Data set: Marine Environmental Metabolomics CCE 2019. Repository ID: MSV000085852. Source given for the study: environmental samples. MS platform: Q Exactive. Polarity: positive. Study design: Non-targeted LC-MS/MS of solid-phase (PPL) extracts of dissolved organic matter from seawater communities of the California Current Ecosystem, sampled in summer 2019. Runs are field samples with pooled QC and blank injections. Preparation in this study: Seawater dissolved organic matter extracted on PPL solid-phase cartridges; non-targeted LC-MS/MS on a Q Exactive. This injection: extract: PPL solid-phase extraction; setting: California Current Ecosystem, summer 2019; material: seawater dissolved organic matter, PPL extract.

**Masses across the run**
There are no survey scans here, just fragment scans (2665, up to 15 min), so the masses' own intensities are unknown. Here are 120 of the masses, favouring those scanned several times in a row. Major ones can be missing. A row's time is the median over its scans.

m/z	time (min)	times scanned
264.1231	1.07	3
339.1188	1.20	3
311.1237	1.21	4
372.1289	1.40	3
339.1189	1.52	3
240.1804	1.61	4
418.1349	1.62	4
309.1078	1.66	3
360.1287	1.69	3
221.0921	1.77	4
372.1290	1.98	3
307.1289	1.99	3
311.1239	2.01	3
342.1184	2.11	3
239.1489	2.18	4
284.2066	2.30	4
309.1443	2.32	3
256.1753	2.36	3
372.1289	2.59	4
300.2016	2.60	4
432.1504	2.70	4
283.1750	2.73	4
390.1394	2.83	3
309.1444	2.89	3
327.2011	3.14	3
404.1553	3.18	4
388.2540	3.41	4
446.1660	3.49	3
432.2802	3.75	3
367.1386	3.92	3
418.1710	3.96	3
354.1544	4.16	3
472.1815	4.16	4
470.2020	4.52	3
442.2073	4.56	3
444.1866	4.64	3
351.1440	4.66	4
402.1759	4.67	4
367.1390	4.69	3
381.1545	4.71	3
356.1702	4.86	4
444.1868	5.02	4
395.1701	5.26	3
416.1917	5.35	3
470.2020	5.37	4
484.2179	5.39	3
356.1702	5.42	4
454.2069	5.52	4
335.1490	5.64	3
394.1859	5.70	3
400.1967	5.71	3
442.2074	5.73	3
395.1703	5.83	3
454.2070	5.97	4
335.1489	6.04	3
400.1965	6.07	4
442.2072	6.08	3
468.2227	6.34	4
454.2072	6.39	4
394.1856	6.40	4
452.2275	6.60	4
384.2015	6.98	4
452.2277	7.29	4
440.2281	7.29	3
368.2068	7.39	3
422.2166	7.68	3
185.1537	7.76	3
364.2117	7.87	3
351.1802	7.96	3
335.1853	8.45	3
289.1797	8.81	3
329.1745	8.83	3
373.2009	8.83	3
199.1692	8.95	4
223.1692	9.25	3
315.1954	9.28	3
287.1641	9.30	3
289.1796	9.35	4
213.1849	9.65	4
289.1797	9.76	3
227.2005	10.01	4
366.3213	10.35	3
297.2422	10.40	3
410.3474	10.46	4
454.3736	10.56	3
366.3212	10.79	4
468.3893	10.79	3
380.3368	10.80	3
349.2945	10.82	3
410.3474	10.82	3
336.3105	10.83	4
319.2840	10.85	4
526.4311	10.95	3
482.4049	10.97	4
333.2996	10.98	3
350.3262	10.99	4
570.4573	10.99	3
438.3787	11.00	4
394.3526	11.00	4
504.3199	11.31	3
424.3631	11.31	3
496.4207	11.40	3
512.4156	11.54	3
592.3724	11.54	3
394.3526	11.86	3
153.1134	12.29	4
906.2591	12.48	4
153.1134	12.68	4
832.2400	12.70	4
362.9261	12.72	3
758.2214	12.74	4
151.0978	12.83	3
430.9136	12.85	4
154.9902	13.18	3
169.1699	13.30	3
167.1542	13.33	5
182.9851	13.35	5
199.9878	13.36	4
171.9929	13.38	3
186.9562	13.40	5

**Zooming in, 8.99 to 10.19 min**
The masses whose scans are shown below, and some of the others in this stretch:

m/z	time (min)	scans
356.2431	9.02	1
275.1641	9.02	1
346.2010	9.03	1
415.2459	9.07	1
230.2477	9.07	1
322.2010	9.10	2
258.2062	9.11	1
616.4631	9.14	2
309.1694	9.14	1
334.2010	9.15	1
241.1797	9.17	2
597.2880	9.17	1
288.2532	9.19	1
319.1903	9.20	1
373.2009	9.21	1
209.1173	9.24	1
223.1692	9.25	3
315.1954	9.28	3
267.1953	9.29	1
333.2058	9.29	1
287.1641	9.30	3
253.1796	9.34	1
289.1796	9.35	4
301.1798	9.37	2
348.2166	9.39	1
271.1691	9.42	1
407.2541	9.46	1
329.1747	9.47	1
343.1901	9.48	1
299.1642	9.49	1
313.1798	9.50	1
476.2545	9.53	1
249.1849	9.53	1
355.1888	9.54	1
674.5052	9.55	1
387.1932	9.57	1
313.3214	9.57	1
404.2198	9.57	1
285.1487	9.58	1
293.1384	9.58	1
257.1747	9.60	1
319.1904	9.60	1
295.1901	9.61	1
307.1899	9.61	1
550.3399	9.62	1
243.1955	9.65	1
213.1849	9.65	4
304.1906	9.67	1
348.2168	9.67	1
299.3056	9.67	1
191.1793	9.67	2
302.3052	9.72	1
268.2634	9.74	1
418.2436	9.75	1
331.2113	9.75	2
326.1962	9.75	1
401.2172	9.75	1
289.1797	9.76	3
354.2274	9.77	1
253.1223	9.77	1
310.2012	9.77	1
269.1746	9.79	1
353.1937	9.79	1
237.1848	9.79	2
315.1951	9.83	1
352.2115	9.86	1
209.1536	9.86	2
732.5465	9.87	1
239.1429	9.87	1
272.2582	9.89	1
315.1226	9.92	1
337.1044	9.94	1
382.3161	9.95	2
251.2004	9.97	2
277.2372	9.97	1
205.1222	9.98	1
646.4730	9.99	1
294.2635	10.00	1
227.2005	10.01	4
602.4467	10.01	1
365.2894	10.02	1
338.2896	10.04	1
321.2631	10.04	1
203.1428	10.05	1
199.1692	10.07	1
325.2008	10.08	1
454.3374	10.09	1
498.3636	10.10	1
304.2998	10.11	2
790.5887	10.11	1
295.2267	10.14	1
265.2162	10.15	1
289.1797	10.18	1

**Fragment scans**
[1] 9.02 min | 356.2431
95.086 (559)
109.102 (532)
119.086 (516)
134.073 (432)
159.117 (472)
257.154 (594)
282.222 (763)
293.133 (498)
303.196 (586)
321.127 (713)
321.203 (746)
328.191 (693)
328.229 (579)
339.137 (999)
Tentative composition C19H34NO5+.

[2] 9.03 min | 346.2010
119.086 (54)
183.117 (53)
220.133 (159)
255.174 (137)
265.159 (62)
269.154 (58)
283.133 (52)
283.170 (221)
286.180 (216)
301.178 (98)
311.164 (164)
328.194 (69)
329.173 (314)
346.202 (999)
Ion formula C20H28NO4+; adduct and structure open.
Annotated peaks: 346.202 C20H28NO4+ (precursor) | 283.170 C19H23O2+ loss of CH5NO2 | 283.133 C18H19O3+ | 269.154 C18H21O2+ loss of C2H7NO2 | 265.159 C19H21O+ | 255.174 C18H23O+ loss of C2H5NO3 | 220.133 C13H18NO2+ | 183.117 C14H15+ | 119.086 C9H11+

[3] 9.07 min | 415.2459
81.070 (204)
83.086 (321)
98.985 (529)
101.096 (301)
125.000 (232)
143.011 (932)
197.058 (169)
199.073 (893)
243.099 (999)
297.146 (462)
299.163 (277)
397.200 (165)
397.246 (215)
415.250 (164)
Likely bis(2-butoxyethyl) 2-(3-hydroxybutoxy)ethyl phosphate, CCCCOCCOP(=O)(OCCOCCCC)OCCOCCC(C)O or a close isomer (C18H39O8P, [M+H]+).
Annotated peaks: 415.250 C18H40O8P+ (precursor) | 299.163 C12H28O6P+ | 297.146 C12H26O6P+ | 243.099 C8H20O6P+ | 199.073 C6H16O5P+ | 197.058 C6H14O5P+ | 143.011 C2H8O5P+ | 125.000 C2H6O4P+ | 101.096 C6H13O+ | 98.985 H4O4P+ | 83.086 C6H11+ | 81.070 C6H9+

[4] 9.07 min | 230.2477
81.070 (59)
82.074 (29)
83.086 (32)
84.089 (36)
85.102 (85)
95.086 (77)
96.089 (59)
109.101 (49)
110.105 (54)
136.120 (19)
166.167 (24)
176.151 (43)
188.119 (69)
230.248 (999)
Ion formula C14H32NO+; adduct and structure open. A better scan would help confirm this.

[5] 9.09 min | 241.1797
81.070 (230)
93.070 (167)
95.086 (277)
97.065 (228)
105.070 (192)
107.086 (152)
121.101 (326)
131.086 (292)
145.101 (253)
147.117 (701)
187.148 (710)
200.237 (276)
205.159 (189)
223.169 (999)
Tentatively the lipid FA 14:2;O (C14H24O3, [M+H]+).
Annotated peaks: 223.169 C14H23O2+ loss of H2O | 205.159 C14H21O+ loss of 2 H2O | 187.148 C14H19+ loss of 3 H2O | 147.117 C11H15+ | 145.101 C11H13+ | 131.086 C10H11+ | 121.101 C9H13+ | 107.086 C8H11+ | 105.070 C8H9+ | 97.065 C6H9O+ | 95.086 C7H11+ | 93.070 C7H9+ | 81.070 C6H9+

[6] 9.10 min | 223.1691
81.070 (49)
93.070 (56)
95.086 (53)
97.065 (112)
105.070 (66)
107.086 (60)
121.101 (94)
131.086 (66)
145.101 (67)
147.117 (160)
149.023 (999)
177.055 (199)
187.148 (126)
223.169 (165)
Ion formula C14H23O2+; adduct and structure open. Much of the strong signal is not assigned to this ion.

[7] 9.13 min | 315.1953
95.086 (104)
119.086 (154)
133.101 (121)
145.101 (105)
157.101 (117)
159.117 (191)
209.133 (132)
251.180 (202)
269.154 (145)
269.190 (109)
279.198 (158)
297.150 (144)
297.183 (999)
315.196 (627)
Ion formula C20H27O3+; adduct and structure open.
Annotated peaks: 315.196 C20H27O3+ (precursor) | 269.190 C19H25O+ loss of CH2O2 | 269.154 C18H21O2+ loss of C2H6O | 251.180 C19H23+ loss of CH2O2 + H2O | 209.133 C16H17+ | 159.117 C12H15+ | 157.101 C12H13+ | 145.101 C11H13+ | 133.101 C10H13+ | 119.086 C9H11+ | 95.086 C7H11+

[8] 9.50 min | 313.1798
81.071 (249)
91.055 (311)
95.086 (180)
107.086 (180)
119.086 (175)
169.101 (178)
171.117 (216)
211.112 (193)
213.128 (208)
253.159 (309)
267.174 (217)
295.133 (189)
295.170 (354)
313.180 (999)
Ion formula C20H25O3+; adduct and structure open.
Annotated peaks: 313.180 C20H25O3+ (precursor) | 295.170 C20H23O2+ loss of H2O | 267.174 C19H23O+ loss of CH2O2 | 253.159 C18H21O+ loss of C2H4O2 | 213.128 C15H17O+ | 211.112 C15H15O+ | 171.117 C13H15+ | 169.101 C13H13+ | 119.086 C9H11+ | 107.086 C8H11+ | 95.086 C7H11+ | 91.055 C7H7+ | 81.071 C6H9+

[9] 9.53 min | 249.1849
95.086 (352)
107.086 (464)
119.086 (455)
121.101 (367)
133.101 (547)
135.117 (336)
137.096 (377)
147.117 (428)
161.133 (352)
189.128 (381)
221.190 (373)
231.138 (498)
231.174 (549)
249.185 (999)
Ion formula C16H25O2+; adduct and structure open.
Annotated peaks: 249.185 C16H25O2+ (precursor) | 231.174 C16H23O+ loss of H2O | 221.190 C15H25O+ loss of CO | 189.128 C13H17O+ loss of C3H8O | 161.133 C12H17+ loss of C4H8O2 | 147.117 C11H15+ | 137.096 C9H13O+ | 135.117 C10H15+ | 133.101 C10H13+ | 121.101 C9H13+ | 119.086 C9H11+ | 107.086 C8H11+ | 95.086 C7H11+

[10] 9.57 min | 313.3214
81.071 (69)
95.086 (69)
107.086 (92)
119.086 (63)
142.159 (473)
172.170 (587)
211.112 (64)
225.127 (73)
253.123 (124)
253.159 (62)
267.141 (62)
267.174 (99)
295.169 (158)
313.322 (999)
Likely formula C19H40N2O ([M+H]+, ion C19H41N2O+).
Annotated peaks: 313.322 C19H41N2O+ (precursor) | 172.170 C10H22NO+ | 142.159 C9H20N+ | 119.086 C9H11+ | 107.086 C8H11+ | 95.086 C7H11+ | 81.071 C6H9+

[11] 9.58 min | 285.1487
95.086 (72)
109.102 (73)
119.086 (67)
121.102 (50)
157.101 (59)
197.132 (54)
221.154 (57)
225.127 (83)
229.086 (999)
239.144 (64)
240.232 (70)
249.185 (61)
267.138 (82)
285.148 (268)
Ion formula C18H21O3+; adduct and structure open.
Annotated peaks: 285.148 C18H21O3+ (precursor) | 267.138 C18H19O2+ loss of H2O | 239.144 C17H19O+ loss of CH2O2 | 229.086 C14H13O3+ loss of C4H8 | 225.127 C16H17O+ loss of C2H4O2 | 197.132 C15H17+ loss of C3H4O3 | 157.101 C12H13+ | 121.102 C9H13+ | 119.086 C9H11+ | 109.102 C8H13+ | 95.086 C7H11+

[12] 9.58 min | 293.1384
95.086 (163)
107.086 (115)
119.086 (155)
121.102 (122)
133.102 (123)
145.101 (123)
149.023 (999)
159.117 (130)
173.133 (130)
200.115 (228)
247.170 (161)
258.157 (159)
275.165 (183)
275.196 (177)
Ion formula C16H21O5+; adduct and structure open.
Annotated peaks: 173.133 C13H17+ | 159.117 C12H15+ | 149.023 C8H5O3+ | 145.101 C11H13+ | 133.102 C10H13+ | 121.102 C9H13+ | 119.086 C9H11+ | 107.086 C8H11+ | 95.086 C7H11+

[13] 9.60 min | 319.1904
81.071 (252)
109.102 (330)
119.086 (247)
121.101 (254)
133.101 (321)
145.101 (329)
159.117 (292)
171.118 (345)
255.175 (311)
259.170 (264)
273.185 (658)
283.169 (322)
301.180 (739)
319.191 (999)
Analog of parthenolide (C=C1C(=O)OC2C1CCC(C)=CCCC1(C)OC21); mass difference +70.0419, +C4H6O. So [M+H]+ of C19H26O4. The formula is firmer than the structure.
Annotated peaks: 319.191 C19H27O4+ (precursor) | 301.180 C19H25O3+ loss of H2O | 283.169 C19H23O2+ loss of 2 H2O | 273.185 C18H25O2+ loss of CH2O2 | 259.170 C17H23O2+ loss of C2H4O2 | 255.175 C18H23O+ loss of CH2O2 + H2O | 171.118 C13H15+ | 159.117 C12H15+ | 145.101 C11H13+ | 133.101 C10H13+ | 121.101 C9H13+ | 119.086 C9H11+ | 109.102 C8H13+ | 81.071 C6H9+

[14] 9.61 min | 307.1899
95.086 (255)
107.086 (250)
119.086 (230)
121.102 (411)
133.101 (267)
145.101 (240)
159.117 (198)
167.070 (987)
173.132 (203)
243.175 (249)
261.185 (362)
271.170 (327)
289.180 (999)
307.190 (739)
Ion formula C18H27O4+; adduct and structure open.
Annotated peaks: 307.190 C18H27O4+ (precursor) | 289.180 C18H25O3+ loss of H2O | 271.170 C18H23O2+ loss of 2 H2O | 261.185 C17H25O2+ loss of CH2O2 | 243.175 C17H23O+ loss of CH2O2 + H2O | 173.132 C13H17+ | 167.070 C9H11O3+ | 159.117 C12H15+ | 145.101 C11H13+ | 133.101 C10H13+ | 121.102 C9H13+ | 119.086 C9H11+ | 107.086 C8H11+ | 95.086 C7H11+

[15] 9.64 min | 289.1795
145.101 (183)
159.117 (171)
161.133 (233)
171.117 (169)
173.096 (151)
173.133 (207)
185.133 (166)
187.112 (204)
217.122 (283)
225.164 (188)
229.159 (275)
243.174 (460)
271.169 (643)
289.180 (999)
Ion formula C18H25O3+; adduct and structure open.
Annotated peaks: 289.180 C18H25O3+ (precursor) | 271.169 C18H23O2+ loss of H2O | 243.174 C17H23O+ loss of CH2O2 | 229.159 C16H21O+ loss of C2H4O2 | 225.164 C17H21+ loss of CH2O2 + H2O | 217.122 C14H17O2+ loss of C4H8O | 187.112 C13H15O+ | 185.133 C14H17+ | 173.133 C13H17+ | 173.096 C12H13O+ | 171.117 C13H15+ | 161.133 C12H17+ | 159.117 C12H15+ | 145.101 C11H13+

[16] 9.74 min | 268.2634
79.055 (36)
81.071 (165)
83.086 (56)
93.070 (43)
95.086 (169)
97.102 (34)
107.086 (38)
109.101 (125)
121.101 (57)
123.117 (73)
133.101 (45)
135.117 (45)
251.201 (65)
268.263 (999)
Ion formula C17H34NO+; adduct and structure open.
Annotated peaks: 268.263 C17H34NO+ (precursor) | 135.117 C10H15+ | 133.101 C10H13+ | 123.117 C9H15+ | 121.101 C9H13+ | 109.101 C8H13+ | 107.086 C8H11+ | 97.102 C7H13+ | 95.086 C7H11+ | 93.070 C7H9+ | 83.086 C6H11+ | 81.071 C6H9+ | 79.055 C6H7+

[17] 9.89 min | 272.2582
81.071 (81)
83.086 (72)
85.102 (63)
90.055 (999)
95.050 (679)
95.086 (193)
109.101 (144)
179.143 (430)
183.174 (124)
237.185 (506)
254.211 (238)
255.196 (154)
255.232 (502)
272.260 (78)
Likely formula C16H33NO2 ([M+H]+, ion C16H34NO2+). Likely class: Carboxylic acids and derivatives.
Annotated peaks: 272.260 C16H34NO2+ (precursor) | 255.232 C16H31O2+ loss of NH3 | 183.174 C12H23O+ loss of C4H11NO | 109.101 C8H13+ | 95.086 C7H11+ | 95.050 C6H7O+ | 90.055 C3H8NO2+ | 85.102 C6H13+ | 83.086 C6H11+ | 81.071 C6H9+

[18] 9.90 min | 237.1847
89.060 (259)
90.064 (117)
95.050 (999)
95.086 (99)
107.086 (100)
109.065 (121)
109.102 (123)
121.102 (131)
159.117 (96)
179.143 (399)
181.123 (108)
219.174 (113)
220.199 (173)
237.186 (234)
Ion formula C15H25O2+; adduct and structure open.
Annotated peaks: 237.186 C15H25O2+ (precursor) | 181.123 C11H17O2+ loss of C4H8 | 179.143 C12H19O+ loss of C3H6O | 159.117 C12H15+ | 121.102 C9H13+ | 109.102 C8H13+ | 109.065 C7H9O+ | 107.086 C8H11+ | 95.086 C7H11+ | 95.050 C6H7O+

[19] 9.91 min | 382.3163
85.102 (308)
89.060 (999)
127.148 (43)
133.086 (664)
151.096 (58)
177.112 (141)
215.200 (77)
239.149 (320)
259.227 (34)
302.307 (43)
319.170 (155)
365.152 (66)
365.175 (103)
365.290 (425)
Likely formula C19H40O6 ([M+NH4]+, ion C19H44NO6+).
Annotated peaks: 365.290 C19H41O6+ loss of NH3 | 302.307 C18H40NO2+ loss of CH4O4 | 239.149 C10H23O6+ | 177.112 C8H17O4+ | 151.096 C6H15O4+ | 133.086 C6H13O3+ | 127.148 C9H19+ | 89.060 C4H9O2+ | 85.102 C6H13+

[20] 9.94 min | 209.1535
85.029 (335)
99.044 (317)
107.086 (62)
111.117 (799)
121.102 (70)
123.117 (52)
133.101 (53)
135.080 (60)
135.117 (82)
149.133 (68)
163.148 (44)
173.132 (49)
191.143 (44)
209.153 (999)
Ion formula C13H21O2+; adduct and structure open.
Annotated peaks: 209.153 C13H21O2+ (precursor) | 191.143 C13H19O+ loss of H2O | 173.132 C13H17+ loss of 2 H2O | 163.148 C12H19+ loss of CH2O2 | 149.133 C11H17+ loss of C2H4O2 | 135.117 C10H15+ loss of C3H6O2 | 135.080 C9H11O+ loss of C4H10O | 133.101 C10H13+ loss of C3H8O2 | 123.117 C9H15+ loss of C4H6O2 | 121.102 C9H13+ loss of C4H8O2 | 111.117 C8H15+ loss of C5H6O2 | 107.086 C8H11+ | 99.044 C5H7O2+ | 85.029 C4H5O2+

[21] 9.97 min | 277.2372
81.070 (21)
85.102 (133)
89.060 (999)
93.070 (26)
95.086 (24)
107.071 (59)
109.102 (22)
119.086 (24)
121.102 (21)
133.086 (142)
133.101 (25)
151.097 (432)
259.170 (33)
[M+H]+ of C15H32O4, probably 2-[2-(2-nonoxyethoxy)ethoxy]ethanol, CCCCCCCCCOCCOCCOCCO. Likely class: Organooxygen compounds.
Possible structures for C15H32O4 [M+H]+ (probability): 2-[2-(2-nonoxyethoxy)ethoxy]ethanol, CCCCCCCCCOCCOCCOCCO (72%) | 2-[2-[2-(2-methyloctoxy)ethoxy]ethoxy]ethanol, CCCCCCC(C)COCCOCCOCCO (3%) | other (25%)
Annotated peaks: 151.097 C6H15O4+ (*OCCOCCOCCO) | 107.071 C4H11O3+ (*OCCOCCO) | 85.102 C6H13+ (*CCCCCC)

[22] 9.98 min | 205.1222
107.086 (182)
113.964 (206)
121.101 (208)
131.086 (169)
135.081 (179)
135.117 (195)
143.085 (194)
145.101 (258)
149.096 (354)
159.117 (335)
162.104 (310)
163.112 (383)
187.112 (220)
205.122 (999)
Ion formula C13H17O2+; adduct and structure open. Possibly formed in the source.
Annotated peaks: 205.122 C13H17O2+ (precursor) | 187.112 C13H15O+ loss of H2O | 163.112 C11H15O+ loss of C2H2O | 162.104 C11H14O+• | 159.117 C12H15+ loss of CH2O2 | 149.096 C10H13O+ loss of C3H4O | 145.101 C11H13+ loss of C2H4O2 | 143.085 C11H11+ loss of C2H6O2 | 135.117 C10H15+ loss of C3H2O2 | 135.081 C9H11O+ loss of C4H6O | 131.086 C10H11+ loss of C3H6O2 | 121.101 C9H13+ loss of C4H4O2 | 107.086 C8H11+ loss of C5H6O2

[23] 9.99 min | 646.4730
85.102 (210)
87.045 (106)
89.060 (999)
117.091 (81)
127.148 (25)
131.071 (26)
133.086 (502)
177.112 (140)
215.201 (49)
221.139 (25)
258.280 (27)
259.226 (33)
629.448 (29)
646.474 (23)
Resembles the [M+NH4]+ spectrum of Polidocanol (CCCCCCCCCCCCOCCOCCOCCOCCOCCOCCOCCOCCOCCO, m/z 600.4681); the precursor differs by +CH2O2. Ion C31H68NO12+, neutral C31H64O12. Treat the relationship as a lead only.
Annotated peaks: 646.474 C31H68NO12+ (precursor) | 629.448 C31H65O12+ loss of NH3 | 221.139 C10H21O5+ | 215.201 C13H27O2+ | 177.112 C8H17O4+ | 133.086 C6H13O3+ | 131.071 C6H11O3+ | 127.148 C9H19+ | 117.091 C6H13O2+ | 89.060 C4H9O2+ | 87.045 C4H7O2+ | 85.102 C6H13+

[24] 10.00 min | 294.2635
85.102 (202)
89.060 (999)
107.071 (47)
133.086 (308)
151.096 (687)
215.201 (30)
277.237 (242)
Elutes with scan 21, and together they fit one molecule, C15H32O4, as [M+H]+ there and [M+NH4]+ here. That would make the ion C15H36NO4+.
Possible structures for C15H32O4 [M+NH4]+ (probability): 2-[2-(2-nonoxyethoxy)ethoxy]ethanol, CCCCCCCCCOCCOCCOCCO (45%) | 2-[2-[2-(7-methyloctoxy)ethoxy]ethoxy]ethanol, CC(C)CCCCCCOCCOCCOCCO (4%) | other (51%)
Annotated peaks: 277.237 C15H33O4+ loss of NH3 | 151.096 C6H15O4+ | 107.071 C4H11O3+ | 85.102 C6H13+

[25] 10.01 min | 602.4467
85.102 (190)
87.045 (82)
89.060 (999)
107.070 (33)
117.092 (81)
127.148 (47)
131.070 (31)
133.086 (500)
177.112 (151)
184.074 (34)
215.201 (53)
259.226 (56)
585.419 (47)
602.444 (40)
Level 3: related to the [M+NH4]+ ion of Polidocanol, CCCCCCCCCCCCOCCOCCOCCOCCOCCOCCOCCOCCOCCO, with +O -CH2 (+1.9793 Da). Formula C29H60O11, [M+NH4]+. The scaffold is a hypothesis.
Annotated peaks: 602.444 C29H64NO11+ (precursor) | 215.201 C13H27O2+ | 177.112 C8H17O4+ | 133.086 C6H13O3+ | 131.070 C6H11O3+ | 127.148 C9H19+ | 117.092 C6H13O2+ | 107.070 C4H11O3+ | 89.060 C4H9O2+ | 87.045 C4H7O2+ | 85.102 C6H13+

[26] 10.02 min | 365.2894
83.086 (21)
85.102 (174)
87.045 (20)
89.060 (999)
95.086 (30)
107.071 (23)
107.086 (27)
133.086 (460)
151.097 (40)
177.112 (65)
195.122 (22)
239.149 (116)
Appears at about the same time as scan 19, and together they fit one molecule, C19H40O6, as [M+NH4]+ there and [M+H]+ here. So this ion is probably C19H41O6+.
Possible structures for C19H40O6 [M+H]+ (probability): 3,6,9,12,15-Pentaoxatetracosan-1-ol, CCCCCCCCCOCCOCCOCCOCCOCCO (44%) | CCCCCC(C)CCOCCOCCOCCOCCOCCO (6%) | CCCCCCC(C)COCCOCCOCCOCCOCCO (4%) | CC(C)CCCCCCOCCOCCOCCOCCOCCO (4%) | CCC(C)CCCCCOCCOCCOCCOCCOCCO (3%) | other (39%)
Annotated peaks: 239.149 C10H23O6+ | 177.112 C8H17O4+ | 133.086 C6H13O3+ | 89.060 C4H9O2+ | 85.102 C6H13+

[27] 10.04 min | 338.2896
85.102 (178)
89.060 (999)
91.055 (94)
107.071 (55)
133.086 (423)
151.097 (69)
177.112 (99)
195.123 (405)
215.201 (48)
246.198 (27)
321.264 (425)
Likely formula C17H36O5 ([M+NH4]+, ion C17H40NO5+). Likely class: Organooxygen compounds.
Possible structures for C17H36O5 [M+NH4]+ (probability): 2-[2-[2-(2-nonoxyethoxy)ethoxy]ethoxy]ethanol, CCCCCCCCCOCCOCCOCCOCCO (34%) | 2-[2-[2-[2-(7-methyloctoxy)ethoxy]ethoxy]ethoxy]ethanol, CC(C)CCCCCCOCCOCCOCCOCCO (6%) | other (60%)
Annotated peaks: 321.264 C17H37O5+ loss of NH3 | 195.123 C8H19O5+ | 151.097 C6H15O4+ | 107.071 C4H11O3+ | 91.055 C7H7+ | 85.102 C6H13+

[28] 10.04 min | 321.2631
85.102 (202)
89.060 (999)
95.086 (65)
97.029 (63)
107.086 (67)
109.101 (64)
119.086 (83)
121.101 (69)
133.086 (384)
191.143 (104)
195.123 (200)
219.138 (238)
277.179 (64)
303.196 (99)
Appears at about the same time as scan 27, and together they fit one molecule, C17H36O5, as [M+NH4]+ there and [M+H]+ here. Tentatively 2-[2-[2-(2-nonoxyethoxy)ethoxy]ethoxy]ethanol, CCCCCCCCCOCCOCCOCCOCCO or a related isomer (C17H36O5, [M+H]+). Likely class: Organooxygen compounds.
Possible structures for C17H36O5 [M+H]+ (probability): 2-[2-[2-(2-nonoxyethoxy)ethoxy]ethoxy]ethanol, CCCCCCCCCOCCOCCOCCOCCO (19%) | other (81%)
Annotated peaks: 195.123 C8H19O5+ | 121.101 C9H13+ | 119.086 C9H11+ | 109.101 C8H13+ | 107.086 C8H11+ | 97.029 C5H5O2+ | 95.086 C7H11+ | 85.102 C6H13+

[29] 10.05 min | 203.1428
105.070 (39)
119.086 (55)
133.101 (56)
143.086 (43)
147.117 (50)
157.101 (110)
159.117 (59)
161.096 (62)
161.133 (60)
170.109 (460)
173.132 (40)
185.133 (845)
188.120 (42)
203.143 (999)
Ion formula C14H19O+; adduct and structure open.
Annotated peaks: 203.143 C14H19O+ (precursor) | 185.133 C14H17+ loss of H2O | 173.132 C13H17+ loss of CH2O | 170.109 C13H14+• | 161.133 C12H17+ loss of C2H2O | 161.096 C11H13O+ loss of C3H6 | 159.117 C12H15+ loss of C2H4O | 157.101 C12H13+ loss of C2H6O | 147.117 C11H15+ loss of C3H4O | 143.086 C11H11+ loss of C3H8O | 133.101 C10H13+ loss of C4H6O | 119.086 C9H11+ loss of C5H8O | 105.070 C8H9+ loss of C6H10O

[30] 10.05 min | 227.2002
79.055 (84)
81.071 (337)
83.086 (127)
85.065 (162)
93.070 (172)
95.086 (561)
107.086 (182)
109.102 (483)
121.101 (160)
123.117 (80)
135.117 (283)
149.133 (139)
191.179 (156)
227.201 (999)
Ion formula C14H27O2+; adduct and structure open.
Annotated peaks: 227.201 C14H27O2+ (precursor) | 191.179 C14H23+ loss of 2 H2O | 149.133 C11H17+ | 123.117 C9H15+ | 121.101 C9H13+ | 109.102 C8H13+ | 107.086 C8H11+ | 95.086 C7H11+ | 93.070 C7H9+ | 85.065 C5H9O+ | 83.086 C6H11+ | 81.071 C6H9+ | 79.055 C6H7+

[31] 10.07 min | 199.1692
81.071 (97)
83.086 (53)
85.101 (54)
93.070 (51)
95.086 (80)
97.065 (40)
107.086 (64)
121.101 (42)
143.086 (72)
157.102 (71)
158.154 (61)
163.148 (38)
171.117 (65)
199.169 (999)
Likely formula C12H22O2 ([M+H]+, ion C12H23O2+).
Annotated peaks: 199.169 C12H23O2+ (precursor) | 163.148 C12H19+ loss of 2 H2O | 121.101 C9H13+ | 107.086 C8H11+ | 97.065 C6H9O+ | 95.086 C7H11+ | 93.070 C7H9+ | 85.101 C6H13+ | 83.086 C6H11+ | 81.071 C6H9+

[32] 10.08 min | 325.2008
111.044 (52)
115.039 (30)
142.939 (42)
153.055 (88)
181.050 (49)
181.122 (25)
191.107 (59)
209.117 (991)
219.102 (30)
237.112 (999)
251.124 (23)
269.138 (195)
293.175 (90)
Likely formula C18H28O5 ([M+H]+, ion C18H29O5+).
Annotated peaks: 293.175 C17H25O4+ loss of CH4O | 269.138 C14H21O5+ loss of C4H8 | 237.112 C13H17O4+ loss of C5H12O | 209.117 C12H17O3+ | 191.107 C12H15O2+ | 181.050 C9H9O4+ | 153.055 C8H9O3+ | 111.044 C6H7O2+

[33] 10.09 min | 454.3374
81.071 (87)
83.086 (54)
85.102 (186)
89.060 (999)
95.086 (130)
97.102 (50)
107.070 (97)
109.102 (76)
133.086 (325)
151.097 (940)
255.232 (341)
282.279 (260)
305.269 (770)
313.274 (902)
Likely formula C22H44O8 ([M+NH4]+, ion C22H48NO8+).
Annotated peaks: 313.274 C19H37O3+ | 305.269 C17H37O4+ | 151.097 C6H15O4+ | 133.086 C6H13O3+ | 109.102 C8H13+ | 107.070 C4H11O3+ | 97.102 C7H13+ | 95.086 C7H11+ | 89.060 C4H9O2+ | 85.102 C6H13+ | 83.086 C6H11+ | 81.071 C6H9+

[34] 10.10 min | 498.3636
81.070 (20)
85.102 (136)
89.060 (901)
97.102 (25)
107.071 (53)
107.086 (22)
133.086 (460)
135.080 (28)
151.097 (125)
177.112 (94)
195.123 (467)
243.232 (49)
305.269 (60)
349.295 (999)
Likely formula C24H48O9 ([M+NH4]+, ion C24H52NO9+). Likely class: Organooxygen compounds.
Annotated peaks: 349.295 C19H41O5+ | 305.269 C17H37O4+ | 243.232 C15H31O2+ | 195.123 C8H19O5+ | 177.112 C8H17O4+ | 151.097 C6H15O4+ | 133.086 C6H13O3+ | 107.071 C4H11O3+ | 89.060 C4H9O2+ | 85.102 C6H13+

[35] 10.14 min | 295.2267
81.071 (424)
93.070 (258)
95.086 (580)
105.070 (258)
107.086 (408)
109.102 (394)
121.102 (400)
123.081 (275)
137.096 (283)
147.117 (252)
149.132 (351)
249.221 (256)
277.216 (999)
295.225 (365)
Ion formula C18H31O3+; adduct and structure open.
Annotated peaks: 295.225 C18H31O3+ (precursor) | 277.216 C18H29O2+ loss of H2O | 149.132 C11H17+ | 147.117 C11H15+ | 137.096 C9H13O+ | 123.081 C8H11O+ | 121.102 C9H13+ | 109.102 C8H13+ | 107.086 C8H11+ | 105.070 C8H9+ | 95.086 C7H11+ | 93.070 C7H9+ | 81.071 C6H9+

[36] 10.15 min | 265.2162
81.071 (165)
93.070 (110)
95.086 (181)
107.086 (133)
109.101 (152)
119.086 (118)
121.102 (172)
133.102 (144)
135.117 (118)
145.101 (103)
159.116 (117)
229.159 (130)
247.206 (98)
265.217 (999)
Ion formula C17H29O2+; adduct and structure open.
Annotated peaks: 265.217 C17H29O2+ (precursor) | 247.206 C17H27O+ loss of H2O | 145.101 C11H13+ | 135.117 C10H15+ | 133.102 C10H13+ | 121.102 C9H13+ | 119.086 C9H11+ | 109.101 C8H13+ | 107.086 C8H11+ | 95.086 C7H11+ | 93.070 C7H9+ | 81.071 C6H9+

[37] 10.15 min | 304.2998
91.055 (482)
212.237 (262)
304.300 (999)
Ion formula C21H38N+; adduct and structure open. Likely class: Benzene and substituted derivatives.
Annotated peaks: 304.300 C21H38N+ (precursor) | 212.237 C14H30N+ loss of C7H8 | 91.055 C7H7+

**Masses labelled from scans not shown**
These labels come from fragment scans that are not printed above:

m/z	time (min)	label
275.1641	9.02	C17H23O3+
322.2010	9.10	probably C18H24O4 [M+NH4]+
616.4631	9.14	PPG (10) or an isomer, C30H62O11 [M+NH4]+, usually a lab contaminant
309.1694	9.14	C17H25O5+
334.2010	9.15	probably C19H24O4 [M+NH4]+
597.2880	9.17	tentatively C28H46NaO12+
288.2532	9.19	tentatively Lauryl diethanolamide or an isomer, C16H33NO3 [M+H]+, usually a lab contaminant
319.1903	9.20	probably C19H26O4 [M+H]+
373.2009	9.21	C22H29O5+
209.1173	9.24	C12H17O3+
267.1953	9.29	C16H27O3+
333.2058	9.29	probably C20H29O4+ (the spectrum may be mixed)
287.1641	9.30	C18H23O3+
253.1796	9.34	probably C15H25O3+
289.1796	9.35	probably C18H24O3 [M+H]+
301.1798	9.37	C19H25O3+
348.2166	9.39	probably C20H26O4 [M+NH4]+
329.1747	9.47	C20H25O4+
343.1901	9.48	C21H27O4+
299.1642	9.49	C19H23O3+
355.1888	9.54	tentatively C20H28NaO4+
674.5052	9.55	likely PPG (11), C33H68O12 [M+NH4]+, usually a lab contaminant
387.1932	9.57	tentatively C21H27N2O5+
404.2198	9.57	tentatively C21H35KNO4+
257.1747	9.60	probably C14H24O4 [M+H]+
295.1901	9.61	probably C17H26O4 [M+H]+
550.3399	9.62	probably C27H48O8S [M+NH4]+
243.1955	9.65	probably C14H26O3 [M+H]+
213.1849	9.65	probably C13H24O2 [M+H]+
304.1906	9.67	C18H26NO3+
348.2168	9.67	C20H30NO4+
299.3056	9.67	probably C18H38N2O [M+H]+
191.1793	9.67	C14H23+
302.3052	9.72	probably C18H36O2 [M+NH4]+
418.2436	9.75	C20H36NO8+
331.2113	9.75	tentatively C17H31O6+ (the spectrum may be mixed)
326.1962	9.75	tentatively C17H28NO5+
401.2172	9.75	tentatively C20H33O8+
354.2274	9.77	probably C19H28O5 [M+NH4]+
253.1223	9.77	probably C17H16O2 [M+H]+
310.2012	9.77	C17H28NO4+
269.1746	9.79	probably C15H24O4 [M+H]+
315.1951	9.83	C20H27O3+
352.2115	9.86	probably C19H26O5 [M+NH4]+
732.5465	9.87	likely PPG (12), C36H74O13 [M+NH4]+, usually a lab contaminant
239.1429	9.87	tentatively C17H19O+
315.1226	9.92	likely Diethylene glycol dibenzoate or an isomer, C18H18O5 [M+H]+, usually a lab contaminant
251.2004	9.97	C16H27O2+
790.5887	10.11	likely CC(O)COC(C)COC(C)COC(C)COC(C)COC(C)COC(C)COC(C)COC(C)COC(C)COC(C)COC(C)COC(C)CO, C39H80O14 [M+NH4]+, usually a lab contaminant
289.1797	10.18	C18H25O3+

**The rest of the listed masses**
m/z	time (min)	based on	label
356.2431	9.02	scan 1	tentatively C19H34NO5+
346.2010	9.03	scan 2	C20H28NO4+
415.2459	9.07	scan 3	likely bis(2-butoxyethyl) 2-(3-hydroxybutoxy)ethyl phosphate or an isomer, C18H39O8P [M+H]+, usually a lab contaminant
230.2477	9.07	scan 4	probably C14H32NO+
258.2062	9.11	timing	probably [M+NH4]+ of the molecule that gives 241.1797 (tentatively FA 14:2;O)
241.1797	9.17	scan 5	tentatively FA 14:2;O, C14H24O3 [M+H]+
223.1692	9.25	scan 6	probably C14H23O2+ (the spectrum may be mixed)
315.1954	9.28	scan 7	C20H27O3+
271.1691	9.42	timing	probably [M+H-H2O]+ of the molecule that gives 289.1796 (C18H24O3)
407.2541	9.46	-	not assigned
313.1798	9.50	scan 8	C20H25O3+
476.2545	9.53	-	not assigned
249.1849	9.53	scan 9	C16H25O2+
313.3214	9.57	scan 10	probably C19H40N2O [M+H]+
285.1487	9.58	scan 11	C18H21O3+
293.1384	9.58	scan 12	C16H21O5+
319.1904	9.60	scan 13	probably C19H26O4 [M+H]+
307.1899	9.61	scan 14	C18H27O4+
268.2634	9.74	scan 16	C17H34NO+
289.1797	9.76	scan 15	C18H25O3+
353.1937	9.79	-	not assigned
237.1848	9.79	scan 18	C15H25O2+
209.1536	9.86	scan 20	C13H21O2+
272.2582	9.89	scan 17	probably C16H33NO2 [M+H]+
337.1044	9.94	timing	probably [M+Na]+ of the molecule that gives 315.1226 (likely Diethylene glycol dibenzoate or an isomer), usually a lab contaminant
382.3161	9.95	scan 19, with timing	probably [M+NH4]+ of the molecule that gives 365.2894 (C19H40O6)
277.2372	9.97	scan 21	likely 2-[2-(2-nonoxyethoxy)ethoxy]ethanol, C15H32O4 [M+H]+, usually a lab contaminant
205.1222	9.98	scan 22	C13H17O2+
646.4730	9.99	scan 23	probably C31H64O12 [M+NH4]+, in a PEG-type series, so probably a contaminant
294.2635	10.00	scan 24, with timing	probably [M+NH4]+ of the molecule that gives 277.2372 (likely 2-[2-(2-nonoxyethoxy)ethoxy]ethanol), usually a lab contaminant
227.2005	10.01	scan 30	C14H27O2+
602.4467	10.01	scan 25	probably C29H60O11 [M+NH4]+, in a PEG-type series, so probably a contaminant
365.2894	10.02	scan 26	probably C19H40O6 [M+H]+
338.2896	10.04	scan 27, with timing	probably [M+NH4]+ of the molecule that gives 321.2631 (C17H36O5), usually a lab contaminant
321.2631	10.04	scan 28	tentatively 2-[2-[2-(2-nonoxyethoxy)ethoxy]ethoxy]ethanol or an isomer, C17H36O5 [M+H]+, usually a lab contaminant
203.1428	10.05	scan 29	C14H19O+
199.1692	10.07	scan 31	probably C12H22O2 [M+H]+
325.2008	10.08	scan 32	probably C18H28O5 [M+H]+
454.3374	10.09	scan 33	probably C22H44O8 [M+NH4]+
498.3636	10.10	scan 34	probably C24H48O9 [M+NH4]+
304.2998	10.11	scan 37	C21H38N+
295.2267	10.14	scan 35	C18H31O3+
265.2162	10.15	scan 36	C17H29O2+

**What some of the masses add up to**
- At 9.17 min, 2 masses probably come from one molecule, tentatively FA 14:2;O (C14H24O3): 241.1797 [M+H]+ and 258.2062 [M+NH4]+.
- At 9.35 min, 2 masses probably come from one molecule, C18H24O3: 289.1796 [M+H]+ and 271.1691 [M+H-H2O]+.
- At 9.92 min, 2 masses probably come from one molecule, likely Diethylene glycol dibenzoate or an isomer (C18H18O5), usually a lab contaminant: 315.1226 [M+H]+ and 337.1044 [M+Na]+.
- At 9.97 min, 2 masses probably come from one molecule, likely 2-[2-(2-nonoxyethoxy)ethoxy]ethanol (C15H32O4), usually a lab contaminant: 277.2372 [M+H]+ and 294.2635 [M+NH4]+.
- At 10.02 min, 2 masses probably come from one molecule, C19H40O6: 365.2894 [M+H]+ and 382.3161 [M+NH4]+.
- At 10.04 min, 2 masses probably come from one molecule, tentatively 2-[2-[2-(2-nonoxyethoxy)ethoxy]ethoxy]ethanol or an isomer (C17H36O5), usually a lab contaminant: 321.2631 [M+H]+ and 338.2896 [M+NH4]+.